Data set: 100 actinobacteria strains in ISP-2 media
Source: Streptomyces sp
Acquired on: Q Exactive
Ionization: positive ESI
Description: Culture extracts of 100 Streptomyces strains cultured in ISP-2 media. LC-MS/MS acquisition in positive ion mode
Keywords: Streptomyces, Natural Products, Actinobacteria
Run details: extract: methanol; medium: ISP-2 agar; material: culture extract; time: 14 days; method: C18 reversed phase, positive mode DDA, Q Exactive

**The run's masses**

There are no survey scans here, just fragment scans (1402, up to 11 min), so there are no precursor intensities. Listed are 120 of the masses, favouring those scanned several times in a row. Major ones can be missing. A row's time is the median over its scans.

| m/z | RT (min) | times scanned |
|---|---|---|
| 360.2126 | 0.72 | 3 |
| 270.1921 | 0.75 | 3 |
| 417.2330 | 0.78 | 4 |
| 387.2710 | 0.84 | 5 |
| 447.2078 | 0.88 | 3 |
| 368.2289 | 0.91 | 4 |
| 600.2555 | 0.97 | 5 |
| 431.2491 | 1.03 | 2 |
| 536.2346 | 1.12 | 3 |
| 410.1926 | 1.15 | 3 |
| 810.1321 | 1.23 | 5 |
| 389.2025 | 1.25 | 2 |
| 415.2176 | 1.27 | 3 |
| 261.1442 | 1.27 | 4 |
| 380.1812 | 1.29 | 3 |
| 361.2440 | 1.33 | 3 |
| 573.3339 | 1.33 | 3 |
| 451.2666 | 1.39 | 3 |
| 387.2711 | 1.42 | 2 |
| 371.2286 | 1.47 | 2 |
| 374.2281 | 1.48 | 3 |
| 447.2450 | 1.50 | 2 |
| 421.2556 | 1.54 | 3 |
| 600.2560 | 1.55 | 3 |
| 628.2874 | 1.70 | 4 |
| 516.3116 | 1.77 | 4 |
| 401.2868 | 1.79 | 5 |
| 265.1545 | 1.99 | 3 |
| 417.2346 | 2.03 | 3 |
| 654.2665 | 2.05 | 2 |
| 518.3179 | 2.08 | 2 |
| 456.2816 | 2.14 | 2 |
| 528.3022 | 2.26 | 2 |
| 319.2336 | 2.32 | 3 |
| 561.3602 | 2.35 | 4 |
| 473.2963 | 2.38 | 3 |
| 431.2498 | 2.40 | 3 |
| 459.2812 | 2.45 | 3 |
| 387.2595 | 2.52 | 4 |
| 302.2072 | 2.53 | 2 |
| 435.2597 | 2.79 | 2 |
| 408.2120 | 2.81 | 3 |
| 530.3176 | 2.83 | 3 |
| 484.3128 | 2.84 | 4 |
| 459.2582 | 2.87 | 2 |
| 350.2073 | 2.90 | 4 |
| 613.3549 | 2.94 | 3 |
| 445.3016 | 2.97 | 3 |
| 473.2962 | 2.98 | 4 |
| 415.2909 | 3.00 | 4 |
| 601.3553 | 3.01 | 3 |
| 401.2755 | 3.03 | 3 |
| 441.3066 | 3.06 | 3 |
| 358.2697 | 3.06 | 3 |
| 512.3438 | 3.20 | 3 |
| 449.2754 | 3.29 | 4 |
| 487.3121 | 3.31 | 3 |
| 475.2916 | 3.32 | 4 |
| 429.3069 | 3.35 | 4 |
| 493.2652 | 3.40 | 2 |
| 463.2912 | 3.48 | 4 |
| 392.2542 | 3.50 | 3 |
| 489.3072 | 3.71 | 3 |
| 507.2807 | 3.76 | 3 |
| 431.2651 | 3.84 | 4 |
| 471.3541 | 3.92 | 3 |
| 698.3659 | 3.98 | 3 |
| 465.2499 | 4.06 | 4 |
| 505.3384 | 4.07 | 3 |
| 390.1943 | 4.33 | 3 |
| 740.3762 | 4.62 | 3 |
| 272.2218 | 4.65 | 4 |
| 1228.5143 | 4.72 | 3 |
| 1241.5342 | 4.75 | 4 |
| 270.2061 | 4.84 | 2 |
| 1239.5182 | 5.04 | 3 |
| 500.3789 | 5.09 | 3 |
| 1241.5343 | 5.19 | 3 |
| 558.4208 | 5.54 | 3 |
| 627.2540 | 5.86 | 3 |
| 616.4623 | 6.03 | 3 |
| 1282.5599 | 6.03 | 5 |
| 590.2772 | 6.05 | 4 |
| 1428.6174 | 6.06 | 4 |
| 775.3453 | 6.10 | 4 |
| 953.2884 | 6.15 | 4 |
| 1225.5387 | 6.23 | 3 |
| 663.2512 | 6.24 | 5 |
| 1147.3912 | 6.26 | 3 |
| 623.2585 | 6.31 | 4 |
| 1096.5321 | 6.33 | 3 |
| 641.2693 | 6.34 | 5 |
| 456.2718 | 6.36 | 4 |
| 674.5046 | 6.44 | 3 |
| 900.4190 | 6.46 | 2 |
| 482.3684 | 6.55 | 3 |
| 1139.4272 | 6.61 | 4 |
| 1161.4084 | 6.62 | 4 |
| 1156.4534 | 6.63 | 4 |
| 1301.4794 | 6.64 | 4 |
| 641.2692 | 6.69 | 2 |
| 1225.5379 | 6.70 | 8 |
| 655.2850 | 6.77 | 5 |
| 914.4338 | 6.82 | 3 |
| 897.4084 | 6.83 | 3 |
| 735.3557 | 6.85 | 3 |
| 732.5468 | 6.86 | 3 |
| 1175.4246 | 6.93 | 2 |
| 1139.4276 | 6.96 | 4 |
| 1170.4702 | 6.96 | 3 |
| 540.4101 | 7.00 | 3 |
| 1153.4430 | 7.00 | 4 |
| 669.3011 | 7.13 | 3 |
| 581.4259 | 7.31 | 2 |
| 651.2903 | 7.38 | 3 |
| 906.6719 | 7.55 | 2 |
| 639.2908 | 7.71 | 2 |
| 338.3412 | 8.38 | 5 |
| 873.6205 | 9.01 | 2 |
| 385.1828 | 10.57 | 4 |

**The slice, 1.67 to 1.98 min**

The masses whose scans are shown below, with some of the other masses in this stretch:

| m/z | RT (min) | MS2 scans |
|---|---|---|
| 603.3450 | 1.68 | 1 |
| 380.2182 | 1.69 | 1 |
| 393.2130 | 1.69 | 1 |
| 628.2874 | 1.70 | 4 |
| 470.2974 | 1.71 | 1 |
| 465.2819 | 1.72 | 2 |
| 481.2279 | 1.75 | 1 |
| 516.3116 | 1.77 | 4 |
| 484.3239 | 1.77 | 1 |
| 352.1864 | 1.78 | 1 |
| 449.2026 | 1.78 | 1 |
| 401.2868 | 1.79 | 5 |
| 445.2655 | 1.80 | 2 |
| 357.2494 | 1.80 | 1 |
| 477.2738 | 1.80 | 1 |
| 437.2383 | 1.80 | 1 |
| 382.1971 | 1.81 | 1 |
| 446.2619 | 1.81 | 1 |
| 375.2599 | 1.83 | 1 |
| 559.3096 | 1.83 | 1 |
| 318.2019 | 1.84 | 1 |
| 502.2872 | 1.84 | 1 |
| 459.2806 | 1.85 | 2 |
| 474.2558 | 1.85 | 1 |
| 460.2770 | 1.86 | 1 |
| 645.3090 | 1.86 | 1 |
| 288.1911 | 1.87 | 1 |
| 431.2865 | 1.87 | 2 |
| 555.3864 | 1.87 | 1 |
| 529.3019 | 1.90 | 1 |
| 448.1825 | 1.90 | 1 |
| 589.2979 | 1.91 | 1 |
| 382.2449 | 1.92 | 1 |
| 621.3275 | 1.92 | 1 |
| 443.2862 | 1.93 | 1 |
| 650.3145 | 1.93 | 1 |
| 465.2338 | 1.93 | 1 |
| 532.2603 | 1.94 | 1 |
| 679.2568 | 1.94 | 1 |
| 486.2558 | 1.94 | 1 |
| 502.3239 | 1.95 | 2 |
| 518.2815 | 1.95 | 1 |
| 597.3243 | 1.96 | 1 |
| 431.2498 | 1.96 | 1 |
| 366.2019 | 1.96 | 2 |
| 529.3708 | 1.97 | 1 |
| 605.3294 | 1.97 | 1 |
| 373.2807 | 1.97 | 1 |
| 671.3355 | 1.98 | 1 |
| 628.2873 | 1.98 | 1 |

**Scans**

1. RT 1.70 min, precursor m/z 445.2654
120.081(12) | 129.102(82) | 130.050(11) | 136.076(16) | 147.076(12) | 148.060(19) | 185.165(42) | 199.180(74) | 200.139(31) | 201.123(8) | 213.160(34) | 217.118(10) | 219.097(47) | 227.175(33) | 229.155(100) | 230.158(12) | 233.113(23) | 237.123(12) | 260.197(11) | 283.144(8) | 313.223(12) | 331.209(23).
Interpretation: Tentative composition C20H37N4O7+.
Peak assignments: m/z 120.081 C8H10N+; m/z 129.102 C6H13N2O+; m/z 130.050 C5H8NO3+; m/z 136.076 C8H10NO+; m/z 147.076 C5H11N2O3+; m/z 148.060 C5H10NO4+; m/z 185.165 C10H21N2O+; m/z 199.180 C11H23N2O+; m/z 200.139 C9H18N3O2+; m/z 201.123 C9H17N2O3+; m/z 213.160 C11H21N2O2+; m/z 217.118 C9H17N2O4+; m/z 219.097 C8H15N2O5+; m/z 227.175 C12H23N2O2+; m/z 229.155 C11H21N2O3+; m/z 233.113 C9H17N2O5+; m/z 237.123 C12H17N2O3+; m/z 260.197 C12H26N3O3+; m/z 283.144 C17H19N2O2+; m/z 313.223 C15H29N4O3+

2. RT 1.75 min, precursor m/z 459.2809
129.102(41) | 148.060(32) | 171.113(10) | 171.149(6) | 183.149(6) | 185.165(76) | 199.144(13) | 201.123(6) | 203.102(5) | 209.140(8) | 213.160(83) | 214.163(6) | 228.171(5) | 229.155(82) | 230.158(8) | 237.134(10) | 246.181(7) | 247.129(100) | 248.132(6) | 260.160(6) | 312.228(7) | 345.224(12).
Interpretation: C21H39N4O7+; most likely C21H38N4O7 as [M+H]+. No structure assigned.
Peak assignments: m/z 129.102 C6H13N2O+; m/z 148.060 C5H10NO4+; m/z 171.113 C8H15N2O2+; m/z 171.149 C9H19N2O+; m/z 183.149 C10H19N2O+; m/z 185.165 C10H21N2O+; m/z 199.144 C10H19N2O2+; m/z 201.123 C9H17N2O3+; m/z 203.102 C8H15N2O4+; m/z 209.140 C10H17N4O+; m/z 213.160 C11H21N2O2+; m/z 228.171 C11H22N3O2+; m/z 229.155 C11H21N2O3+; m/z 246.181 C11H24N3O3+; m/z 247.129 C10H19N2O5+; m/z 260.160 C11H22N3O4+; m/z 312.228 C16H30N3O3+

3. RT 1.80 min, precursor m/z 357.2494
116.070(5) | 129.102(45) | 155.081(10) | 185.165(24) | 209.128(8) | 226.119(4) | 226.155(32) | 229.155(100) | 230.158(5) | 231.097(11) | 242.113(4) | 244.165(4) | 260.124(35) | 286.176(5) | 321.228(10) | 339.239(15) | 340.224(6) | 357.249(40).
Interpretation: Composition C17H33N4O4+; not identified further.
Peak assignments: m/z 116.070 C5H10NO2+; m/z 129.102 C6H13N2O+; m/z 155.081 C7H11N2O2+; m/z 185.165 C10H21N2O+; m/z 209.128 C11H17N2O2+; m/z 226.119 C10H16N3O3+; m/z 226.155 C11H20N3O2+; m/z 229.155 C11H21N2O3+; m/z 242.113 C10H16N3O4+; m/z 244.165 C11H22N3O3+; m/z 286.176 C13H24N3O4+ (C4H9N lost); m/z 321.228 C17H29N4O2+ (2 H2O lost); m/z 339.239 C17H31N4O3+ (H2O lost); m/z 340.224 C17H30N3O4+ (NH3 lost); m/z 357.249 C17H33N4O4+ precursor

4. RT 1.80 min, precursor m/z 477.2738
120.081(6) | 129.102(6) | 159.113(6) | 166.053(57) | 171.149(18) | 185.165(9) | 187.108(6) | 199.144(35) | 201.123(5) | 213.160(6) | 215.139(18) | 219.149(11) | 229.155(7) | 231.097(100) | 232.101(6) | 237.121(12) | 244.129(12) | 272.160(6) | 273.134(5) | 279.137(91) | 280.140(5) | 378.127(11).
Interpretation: Tentative composition C21H41N4O6S+.
Peak assignments: m/z 120.081 C8H10N+; m/z 129.102 C6H13N2O+; m/z 159.113 C7H15N2O2+; m/z 166.053 C5H12NO3S+; m/z 171.149 C9H19N2O+; m/z 185.165 C10H21N2O+; m/z 187.108 C8H15N2O3+; m/z 199.144 C10H19N2O2+; m/z 201.123 C9H17N2O3+; m/z 213.160 C11H21N2O2+; m/z 215.139 C10H19N2O3+; m/z 219.149 C13H19N2O+; m/z 229.155 C11H21N2O3+; m/z 231.097 C9H15N2O5+; m/z 244.129 C10H18N3O4+; m/z 272.160 C12H22N3O4+; m/z 273.134 C13H21O6+; m/z 279.137 C11H23N2O4S+
Chance of each structure for C21H40N4O6S [M+H]+: 11% CC(C)CC(N)C(=O)NC(C(=O)NC(C(=O)NC(CCS(C)=O)C(=O)O)C(C)C)C(C)C (in silico); 89% something else

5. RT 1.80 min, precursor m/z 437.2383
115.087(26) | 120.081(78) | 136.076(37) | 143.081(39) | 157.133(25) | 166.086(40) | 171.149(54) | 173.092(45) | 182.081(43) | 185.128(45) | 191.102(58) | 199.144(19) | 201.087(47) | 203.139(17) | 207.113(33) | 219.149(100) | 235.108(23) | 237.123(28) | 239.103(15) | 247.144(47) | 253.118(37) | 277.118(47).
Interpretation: Fragments with one fitting formula: 173.092 C7H13N2O3+, 143.081 C6H11N2O2+, 120.081 C8H10N+, 115.087 C5H11N2O+. Possible markers: 120.081 (phenylalanine immonium).

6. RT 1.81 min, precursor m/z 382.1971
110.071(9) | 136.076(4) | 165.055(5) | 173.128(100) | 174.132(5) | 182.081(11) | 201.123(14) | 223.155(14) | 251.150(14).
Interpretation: C18H28N3O6+; most likely C18H27N3O6 as [M+H]+. No structure assigned.
Peak assignments: m/z 110.071 C5H8N3+; m/z 136.076 C8H10NO+; m/z 165.055 C9H9O3+; m/z 173.128 C8H17N2O2+; m/z 182.081 C9H12NO3+; m/z 201.123 C9H17N2O3+; m/z 223.155 C10H23O5+; m/z 251.150 C11H23O6+
Chance of each structure for C18H27N3O6 [M+H]+: 6% Ser-Ile-Tyr, CCC(C)C(NC(=O)C(N)CO)C(=O)NC(Cc1ccc(O)cc1)C(=O)O; 6% Ser-Leu-Tyr, CC(C)CC(NC(=O)C(N)CO)C(=O)NC(Cc1ccc(O)cc1)C(=O)O; 88% something else

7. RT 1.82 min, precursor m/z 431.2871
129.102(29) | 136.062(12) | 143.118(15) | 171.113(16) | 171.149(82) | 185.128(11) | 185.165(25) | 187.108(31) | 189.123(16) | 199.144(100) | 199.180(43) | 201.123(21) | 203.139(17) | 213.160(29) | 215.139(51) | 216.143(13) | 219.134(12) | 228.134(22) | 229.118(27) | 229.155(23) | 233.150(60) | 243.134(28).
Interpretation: C20H39N4O6+; most likely C20H38N4O6 as [M+H]+. No structure assigned.
Peak assignments: m/z 129.102 C6H13N2O+; m/z 143.118 C7H15N2O+; m/z 171.113 C8H15N2O2+; m/z 171.149 C9H19N2O+; m/z 185.128 C9H17N2O2+; m/z 185.165 C10H21N2O+; m/z 187.108 C8H15N2O3+; m/z 189.123 C8H17N2O3+; m/z 199.144 C10H19N2O2+; m/z 199.180 C11H23N2O+; m/z 201.123 C9H17N2O3+; m/z 203.139 C9H19N2O3+; m/z 213.160 C11H21N2O2+; m/z 215.139 C10H19N2O3+; m/z 219.134 C9H19N2O4+; m/z 228.134 C10H18N3O3+; m/z 229.118 C10H17N2O4+; m/z 229.155 C11H21N2O3+; m/z 233.150 C10H21N2O4+; m/z 243.134 C11H19N2O4+

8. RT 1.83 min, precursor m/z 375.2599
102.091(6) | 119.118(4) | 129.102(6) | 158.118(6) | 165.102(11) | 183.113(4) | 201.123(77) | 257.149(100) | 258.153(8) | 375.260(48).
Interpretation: C17H35N4O5+; most likely C17H34N4O5 as [M+H]+. No structure assigned.
Peak assignments: m/z 102.091 C5H12NO+; m/z 119.118 C5H15N2O+; m/z 129.102 C6H13N2O+; m/z 158.118 C8H16NO2+; m/z 165.102 C9H13N2O+; m/z 183.113 C9H15N2O2+; m/z 201.123 C9H17N2O3+; m/z 257.149 C12H21N2O4+; m/z 375.260 C17H35N4O5+ precursor
Chance of each structure for C17H34N4O5 [M+H]+: 19% CCC(=O)N(O)CCCCCNC(=O)CCC(=O)N(O)CCCCCN (in silico); 81% something else

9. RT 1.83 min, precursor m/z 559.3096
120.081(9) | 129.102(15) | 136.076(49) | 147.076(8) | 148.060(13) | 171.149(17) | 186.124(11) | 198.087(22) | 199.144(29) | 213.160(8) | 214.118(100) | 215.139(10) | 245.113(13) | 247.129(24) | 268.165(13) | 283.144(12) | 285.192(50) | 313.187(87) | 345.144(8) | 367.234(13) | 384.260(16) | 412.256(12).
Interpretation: Tentative composition C24H43N6O9+.
Peak assignments: m/z 120.081 C8H10N+; m/z 129.102 C6H13N2O+; m/z 136.076 C8H10NO+; m/z 147.076 C5H11N2O3+; m/z 148.060 C5H10NO4+; m/z 171.149 C9H19N2O+; m/z 186.124 C8H16N3O2+; m/z 198.087 C8H12N3O3+; m/z 199.144 C10H19N2O2+; m/z 213.160 C11H21N2O2+; m/z 214.118 C9H16N3O3+; m/z 215.139 C10H19N2O3+; m/z 245.113 C10H17N2O5+; m/z 247.129 C10H19N2O5+; m/z 268.165 C13H22N3O3+; m/z 283.144 C17H19N2O2+; m/z 285.192 C13H25N4O3+
Chance of each structure for C24H42N6O9 [M+H]+: 38% CC(C)CC(NC(=O)C(CC(=O)O)NC(=O)C(CC(N)=O)NC(=O)C(NC(=O)C(N)C(C)C)C(C)C)C(=O)O; 62% something else

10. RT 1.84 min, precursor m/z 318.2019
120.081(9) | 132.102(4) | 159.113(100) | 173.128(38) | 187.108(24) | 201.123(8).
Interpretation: C14H28N3O5+; most likely C14H27N3O5 as [M+H]+. No structure assigned. Likely class: Carboxylic acids and derivatives.
Peak assignments: m/z 120.081 C8H10N+; m/z 132.102 C6H14NO2+; m/z 159.113 C7H15N2O2+; m/z 173.128 C8H17N2O2+; m/z 187.108 C8H15N2O3+; m/z 201.123 C9H17N2O3+
Chance of each structure for C14H27N3O5 [M+H]+: 25% Ser-Val-Leu, CC(C)CC(NC(=O)C(NC(=O)C(N)CO)C(C)C)C(=O)O; 12% Ser-Val-Ile, CCC(C)C(NC(=O)C(NC(=O)C(N)CO)C(C)C)C(=O)O; 63% something else

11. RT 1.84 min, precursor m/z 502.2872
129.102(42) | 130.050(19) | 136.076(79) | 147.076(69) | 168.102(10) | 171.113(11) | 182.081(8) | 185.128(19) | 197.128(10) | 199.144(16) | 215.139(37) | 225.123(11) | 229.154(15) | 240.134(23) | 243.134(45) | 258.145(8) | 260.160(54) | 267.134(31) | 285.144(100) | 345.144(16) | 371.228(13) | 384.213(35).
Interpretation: Tentative composition C22H40N5O8+.
Peak assignments: m/z 129.102 C6H13N2O+; m/z 130.050 C5H8NO3+; m/z 136.076 C8H10NO+; m/z 147.076 C5H11N2O3+; m/z 168.102 C9H14NO2+; m/z 171.113 C8H15N2O2+; m/z 182.081 C9H12NO3+; m/z 185.128 C9H17N2O2+; m/z 197.128 C10H17N2O2+; m/z 199.144 C10H19N2O2+; m/z 215.139 C10H19N2O3+; m/z 225.123 C11H17N2O3+; m/z 229.154 C11H21N2O3+; m/z 240.134 C11H18N3O3+; m/z 243.134 C11H19N2O4+; m/z 258.145 C11H20N3O4+; m/z 260.160 C11H22N3O4+; m/z 267.134 C13H19N2O4+; m/z 285.144 C13H21N2O5+; m/z 371.228 C17H31N4O5+; m/z 384.213 C18H30N3O6+

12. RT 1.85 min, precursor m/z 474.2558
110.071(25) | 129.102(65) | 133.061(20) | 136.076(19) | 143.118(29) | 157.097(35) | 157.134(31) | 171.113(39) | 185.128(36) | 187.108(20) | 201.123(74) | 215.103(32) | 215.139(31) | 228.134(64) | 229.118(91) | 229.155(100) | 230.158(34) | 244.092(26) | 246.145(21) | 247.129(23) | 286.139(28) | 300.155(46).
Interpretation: Tentative composition C20H36N5O8+.
Peak assignments: m/z 110.071 C5H8N3+; m/z 129.102 C6H13N2O+; m/z 133.061 C4H9N2O3+; m/z 136.076 C8H10NO+; m/z 143.118 C7H15N2O+; m/z 157.097 C7H13N2O2+; m/z 157.134 C8H17N2O+; m/z 171.113 C8H15N2O2+; m/z 185.128 C9H17N2O2+; m/z 187.108 C8H15N2O3+; m/z 201.123 C9H17N2O3+; m/z 215.103 C9H15N2O4+; m/z 215.139 C10H19N2O3+; m/z 228.134 C10H18N3O3+; m/z 229.118 C10H17N2O4+; m/z 229.155 C11H21N2O3+; m/z 244.092 C9H14N3O5+; m/z 246.145 C10H20N3O4+; m/z 247.129 C10H19N2O5+; m/z 286.139 C12H20N3O5+; m/z 300.155 C13H22N3O5+

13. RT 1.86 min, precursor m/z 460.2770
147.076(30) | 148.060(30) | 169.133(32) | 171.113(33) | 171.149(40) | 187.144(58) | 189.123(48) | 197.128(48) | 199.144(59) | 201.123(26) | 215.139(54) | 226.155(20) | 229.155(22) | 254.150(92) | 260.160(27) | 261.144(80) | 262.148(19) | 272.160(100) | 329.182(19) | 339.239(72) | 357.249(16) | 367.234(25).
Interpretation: Tentative composition C20H38N5O7+.
Peak assignments: m/z 147.076 C5H11N2O3+; m/z 148.060 C5H10NO4+; m/z 169.133 C9H17N2O+; m/z 171.113 C8H15N2O2+; m/z 171.149 C9H19N2O+; m/z 187.144 C9H19N2O2+; m/z 189.123 C8H17N2O3+; m/z 197.128 C10H17N2O2+; m/z 199.144 C10H19N2O2+; m/z 201.123 C9H17N2O3+; m/z 215.139 C10H19N2O3+; m/z 226.155 C11H20N3O2+; m/z 229.155 C11H21N2O3+; m/z 254.150 C12H20N3O3+; m/z 260.160 C11H22N3O4+; m/z 261.144 C11H21N2O5+; m/z 272.160 C12H22N3O4+; m/z 329.182 C14H25N4O5+; m/z 357.249 C17H33N4O4+; m/z 367.234 C18H31N4O4+ (C2H7NO3 lost)

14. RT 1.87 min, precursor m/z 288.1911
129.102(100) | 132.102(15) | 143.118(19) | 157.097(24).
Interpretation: C13H26N3O4+; most likely C13H25N3O4 as [M+H]+. No structure assigned.
Peak assignments: m/z 129.102 C6H13N2O+; m/z 132.102 C6H14NO2+; m/z 143.118 C7H15N2O+; m/z 157.097 C7H13N2O2+
Chance of each structure for C13H25N3O4 [M+H]+: 32% Gly-Val-Leu, CC(C)CC(NC(=O)C(NC(=O)CN)C(C)C)C(=O)O; 7% Gly-Val-Ile, CCC(C)C(NC(=O)C(NC(=O)CN)C(C)C)C(=O)O; 61% something else

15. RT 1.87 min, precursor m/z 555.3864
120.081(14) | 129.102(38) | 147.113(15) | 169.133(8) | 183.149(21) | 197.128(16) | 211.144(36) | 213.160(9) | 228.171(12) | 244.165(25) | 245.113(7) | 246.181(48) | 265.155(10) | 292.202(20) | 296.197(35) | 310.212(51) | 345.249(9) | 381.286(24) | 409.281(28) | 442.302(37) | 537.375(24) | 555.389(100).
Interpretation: Ranked ion formulas (unconfirmed): C27H51N6O6+ 0.48. Losses from the precursor: H2O to 537.375. Fragments with one fitting formula: 147.113 C6H15N2O2+, 120.081 C8H10N+. Possible markers: 120.081 (phenylalanine immonium).

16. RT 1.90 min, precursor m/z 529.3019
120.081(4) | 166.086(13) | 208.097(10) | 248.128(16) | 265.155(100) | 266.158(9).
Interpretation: Composition C28H41N4O6+; not identified further.
Peak assignments: m/z 120.081 C8H10N+; m/z 166.086 C9H12NO2+; m/z 208.097 C11H14NO3+; m/z 248.128 C14H18NO3+; m/z 265.155 C14H21N2O3+

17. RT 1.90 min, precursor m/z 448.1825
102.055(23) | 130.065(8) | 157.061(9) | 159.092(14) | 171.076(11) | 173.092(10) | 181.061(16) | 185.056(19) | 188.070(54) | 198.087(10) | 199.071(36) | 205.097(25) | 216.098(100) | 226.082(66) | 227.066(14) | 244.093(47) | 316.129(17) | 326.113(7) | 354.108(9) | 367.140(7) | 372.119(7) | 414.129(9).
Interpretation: C20H26N5O7+; most likely C20H25N5O7 as [M+H]+. No structure assigned.
Peak assignments: m/z 102.055 C4H8NO2+; m/z 130.065 C9H8N+; m/z 157.061 C6H9N2O3+; m/z 159.092 C10H11N2+; m/z 171.076 C7H11N2O3+; m/z 173.092 C7H13N2O3+; m/z 181.061 C8H9N2O3+; m/z 185.056 C7H9N2O4+; m/z 188.070 C11H10NO2+; m/z 198.087 C8H12N3O3+; m/z 199.071 C8H11N2O4+; m/z 205.097 C11H13N2O2+; m/z 216.098 C8H14N3O4+; m/z 226.082 C9H12N3O4+; m/z 227.066 C9H11N2O5+; m/z 244.093 C9H14N3O5+; m/z 316.129 C16H18N3O4+; m/z 326.113 C17H16N3O4+; m/z 354.108 C18H16N3O5+; m/z 367.140 C19H19N4O4+; m/z 372.119 C18H18N3O6+ (C2H8N2O lost)
Chance of each structure for C20H25N5O7 [M+H]+: 50% NC(=O)CC(N)C(=O)NC(CCC(=O)O)C(=O)NC(Cc1c[nH]c2ccccc12)C(=O)O; 50% something else

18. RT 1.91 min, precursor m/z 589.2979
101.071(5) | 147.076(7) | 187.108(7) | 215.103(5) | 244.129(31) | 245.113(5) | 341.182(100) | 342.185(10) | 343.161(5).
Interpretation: Tentative composition C28H41N6O8+.
Peak assignments: m/z 101.071 C4H9N2O+; m/z 147.076 C5H11N2O3+; m/z 187.108 C8H15N2O3+; m/z 215.103 C9H15N2O4+; m/z 244.129 C10H18N3O4+; m/z 341.182 C15H25N4O5+; m/z 343.161 C14H23N4O6+

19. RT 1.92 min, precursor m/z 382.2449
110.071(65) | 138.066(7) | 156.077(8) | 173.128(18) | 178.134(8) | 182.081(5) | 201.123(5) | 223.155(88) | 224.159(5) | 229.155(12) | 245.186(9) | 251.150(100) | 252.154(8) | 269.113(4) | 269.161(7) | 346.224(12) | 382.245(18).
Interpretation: C18H32N5O4+; most likely C18H31N5O4 as [M+H]+. No structure assigned.
Peak assignments: m/z 110.071 C5H8N3+; m/z 138.066 C6H8N3O+; m/z 156.077 C6H10N3O2+; m/z 173.128 C8H17N2O2+; m/z 178.134 C10H16N3+; m/z 182.081 C9H12NO3+; m/z 201.123 C9H17N2O3+; m/z 223.155 C11H19N4O+; m/z 229.155 C11H21N2O3+; m/z 245.186 C12H25N2O3+; m/z 251.150 C12H19N4O2+; m/z 269.161 C12H21N4O3+; m/z 346.224 C18H28N5O2+ (2 H2O lost); m/z 382.245 C18H32N5O4+ precursor
Chance of each structure for C18H31N5O4 [M+H]+: 16% CC(C)CC(NC(=O)C(CC(C)C)NC(=O)C(N)Cc1cnc[nH]1)C(=O)O; 8% CCC(C)C(NC(=O)C(CC(C)C)NC(=O)C(N)Cc1cnc[nH]1)C(=O)O; 8% CCC(C)C(NC(=O)C(NC(=O)C(N)Cc1cnc[nH]1)C(C)CC)C(=O)O; 6% CCC(C)C(NC(=O)C(N)Cc1cnc[nH]1)C(=O)NC(CC(C)C)C(=O)O; 62% something else

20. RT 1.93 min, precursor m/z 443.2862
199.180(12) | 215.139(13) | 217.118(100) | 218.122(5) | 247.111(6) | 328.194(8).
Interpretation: C21H39N4O6+; most likely C21H38N4O6 as [M+H]+. No structure assigned.
Peak assignments: m/z 199.180 C11H23N2O+; m/z 215.139 C10H19N2O3+; m/z 217.118 C9H17N2O4+

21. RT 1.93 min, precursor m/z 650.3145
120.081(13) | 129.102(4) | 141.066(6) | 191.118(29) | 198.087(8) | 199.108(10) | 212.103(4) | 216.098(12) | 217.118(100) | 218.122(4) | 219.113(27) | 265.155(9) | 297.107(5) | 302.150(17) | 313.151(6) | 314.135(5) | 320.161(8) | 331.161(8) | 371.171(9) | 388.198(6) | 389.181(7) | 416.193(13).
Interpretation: Ranked ion formulas (unconfirmed): C28H48N3O14+ 0.14. Fragments with one fitting formula: 141.066 C6H9N2O2+, 120.081 C8H10N+.

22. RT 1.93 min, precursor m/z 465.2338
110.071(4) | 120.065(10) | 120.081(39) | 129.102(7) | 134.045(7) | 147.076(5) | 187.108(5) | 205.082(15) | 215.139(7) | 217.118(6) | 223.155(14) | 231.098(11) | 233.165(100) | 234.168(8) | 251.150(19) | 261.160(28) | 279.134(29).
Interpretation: C22H33N4O7+; most likely C22H32N4O7 as [M+H]+. No structure assigned.
Peak assignments: m/z 110.071 C5H8N3+; m/z 120.065 C4H10NO3+; m/z 120.081 C8H10N+; m/z 129.102 C6H13N2O+; m/z 134.045 C4H8NO4+; m/z 147.076 C5H11N2O3+; m/z 187.108 C8H15N2O3+; m/z 205.082 C7H13N2O5+; m/z 215.139 C10H19N2O3+; m/z 217.118 C9H17N2O4+; m/z 231.098 C9H15N2O5+; m/z 233.165 C14H21N2O+; m/z 261.160 C15H21N2O2+; m/z 279.134 C14H19N2O4+

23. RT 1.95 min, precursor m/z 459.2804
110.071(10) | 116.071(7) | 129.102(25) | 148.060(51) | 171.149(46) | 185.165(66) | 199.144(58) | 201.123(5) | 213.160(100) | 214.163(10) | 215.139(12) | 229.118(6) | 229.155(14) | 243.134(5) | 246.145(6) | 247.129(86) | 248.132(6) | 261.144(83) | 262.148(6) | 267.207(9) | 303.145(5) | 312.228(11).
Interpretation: C21H39N4O7+; most likely C21H38N4O7 as [M+H]+. No structure assigned.
Peak assignments: m/z 110.071 C5H8N3+; m/z 116.071 C5H10NO2+; m/z 129.102 C6H13N2O+; m/z 148.060 C5H10NO4+; m/z 171.149 C9H19N2O+; m/z 185.165 C10H21N2O+; m/z 199.144 C10H19N2O2+; m/z 201.123 C9H17N2O3+; m/z 213.160 C11H21N2O2+; m/z 215.139 C10H19N2O3+; m/z 229.118 C10H17N2O4+; m/z 229.155 C11H21N2O3+; m/z 243.134 C11H19N2O4+; m/z 246.145 C10H20N3O4+; m/z 247.129 C10H19N2O5+; m/z 261.144 C11H21N2O5+; m/z 267.207 C15H27N2O2+; m/z 303.145 C14H23O7+; m/z 312.228 C16H30N3O3+

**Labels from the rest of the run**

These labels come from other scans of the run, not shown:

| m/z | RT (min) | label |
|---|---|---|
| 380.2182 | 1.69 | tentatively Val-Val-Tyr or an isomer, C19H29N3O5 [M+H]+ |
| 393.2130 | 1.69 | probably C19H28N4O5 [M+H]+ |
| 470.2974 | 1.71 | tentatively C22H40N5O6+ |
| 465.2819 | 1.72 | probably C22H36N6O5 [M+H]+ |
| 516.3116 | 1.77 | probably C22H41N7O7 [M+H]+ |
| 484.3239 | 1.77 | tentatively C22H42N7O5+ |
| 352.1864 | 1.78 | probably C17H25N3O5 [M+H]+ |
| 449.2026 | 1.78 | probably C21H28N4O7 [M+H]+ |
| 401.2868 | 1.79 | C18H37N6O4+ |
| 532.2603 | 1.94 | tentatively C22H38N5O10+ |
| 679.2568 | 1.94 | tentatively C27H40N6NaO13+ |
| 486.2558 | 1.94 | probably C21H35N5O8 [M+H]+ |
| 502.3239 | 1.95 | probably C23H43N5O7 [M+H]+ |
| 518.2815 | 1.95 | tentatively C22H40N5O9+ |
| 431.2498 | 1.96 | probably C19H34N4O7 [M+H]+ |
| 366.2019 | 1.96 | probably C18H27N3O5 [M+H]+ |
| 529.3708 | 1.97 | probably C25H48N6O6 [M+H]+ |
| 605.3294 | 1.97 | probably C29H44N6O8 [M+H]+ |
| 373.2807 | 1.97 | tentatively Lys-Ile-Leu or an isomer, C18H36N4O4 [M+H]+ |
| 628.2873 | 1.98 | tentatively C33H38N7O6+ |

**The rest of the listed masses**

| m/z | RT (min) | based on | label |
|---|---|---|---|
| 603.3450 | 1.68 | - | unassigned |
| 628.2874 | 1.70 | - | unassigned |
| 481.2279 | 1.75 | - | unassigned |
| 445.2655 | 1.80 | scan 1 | tentatively C20H37N4O7+ |
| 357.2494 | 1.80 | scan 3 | C17H33N4O4+ |
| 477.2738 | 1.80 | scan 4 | tentatively C21H41N4O6S+ |
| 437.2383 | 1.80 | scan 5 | unassigned |
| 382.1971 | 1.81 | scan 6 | probably C18H27N3O6 [M+H]+ |
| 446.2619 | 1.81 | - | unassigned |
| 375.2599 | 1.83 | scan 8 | probably C17H34N4O5 [M+H]+ |
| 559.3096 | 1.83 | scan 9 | tentatively C24H43N6O9+ |
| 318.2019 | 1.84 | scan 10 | probably C14H27N3O5 [M+H]+ |
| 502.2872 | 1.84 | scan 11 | tentatively C22H40N5O8+ |
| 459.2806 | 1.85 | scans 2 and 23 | probably C21H38N4O7 [M+H]+ |
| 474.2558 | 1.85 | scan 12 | tentatively C20H36N5O8+ |
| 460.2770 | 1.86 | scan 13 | tentatively C20H38N5O7+ |
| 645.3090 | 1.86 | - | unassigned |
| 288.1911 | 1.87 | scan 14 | probably C13H25N3O4 [M+H]+ |
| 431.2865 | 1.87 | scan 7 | probably C20H38N4O6 [M+H]+ |
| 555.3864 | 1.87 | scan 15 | unassigned |
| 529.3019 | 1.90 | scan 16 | C28H41N4O6+ |
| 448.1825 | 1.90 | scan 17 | probably C20H25N5O7 [M+H]+ |
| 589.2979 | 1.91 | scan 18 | tentatively C28H41N6O8+ |
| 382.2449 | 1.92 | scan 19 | probably C18H31N5O4 [M+H]+ |
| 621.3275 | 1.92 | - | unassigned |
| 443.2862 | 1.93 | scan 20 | probably C21H38N4O6 [M+H]+ |
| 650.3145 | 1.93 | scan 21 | unassigned |
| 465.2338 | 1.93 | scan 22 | probably C22H32N4O7 [M+H]+ |
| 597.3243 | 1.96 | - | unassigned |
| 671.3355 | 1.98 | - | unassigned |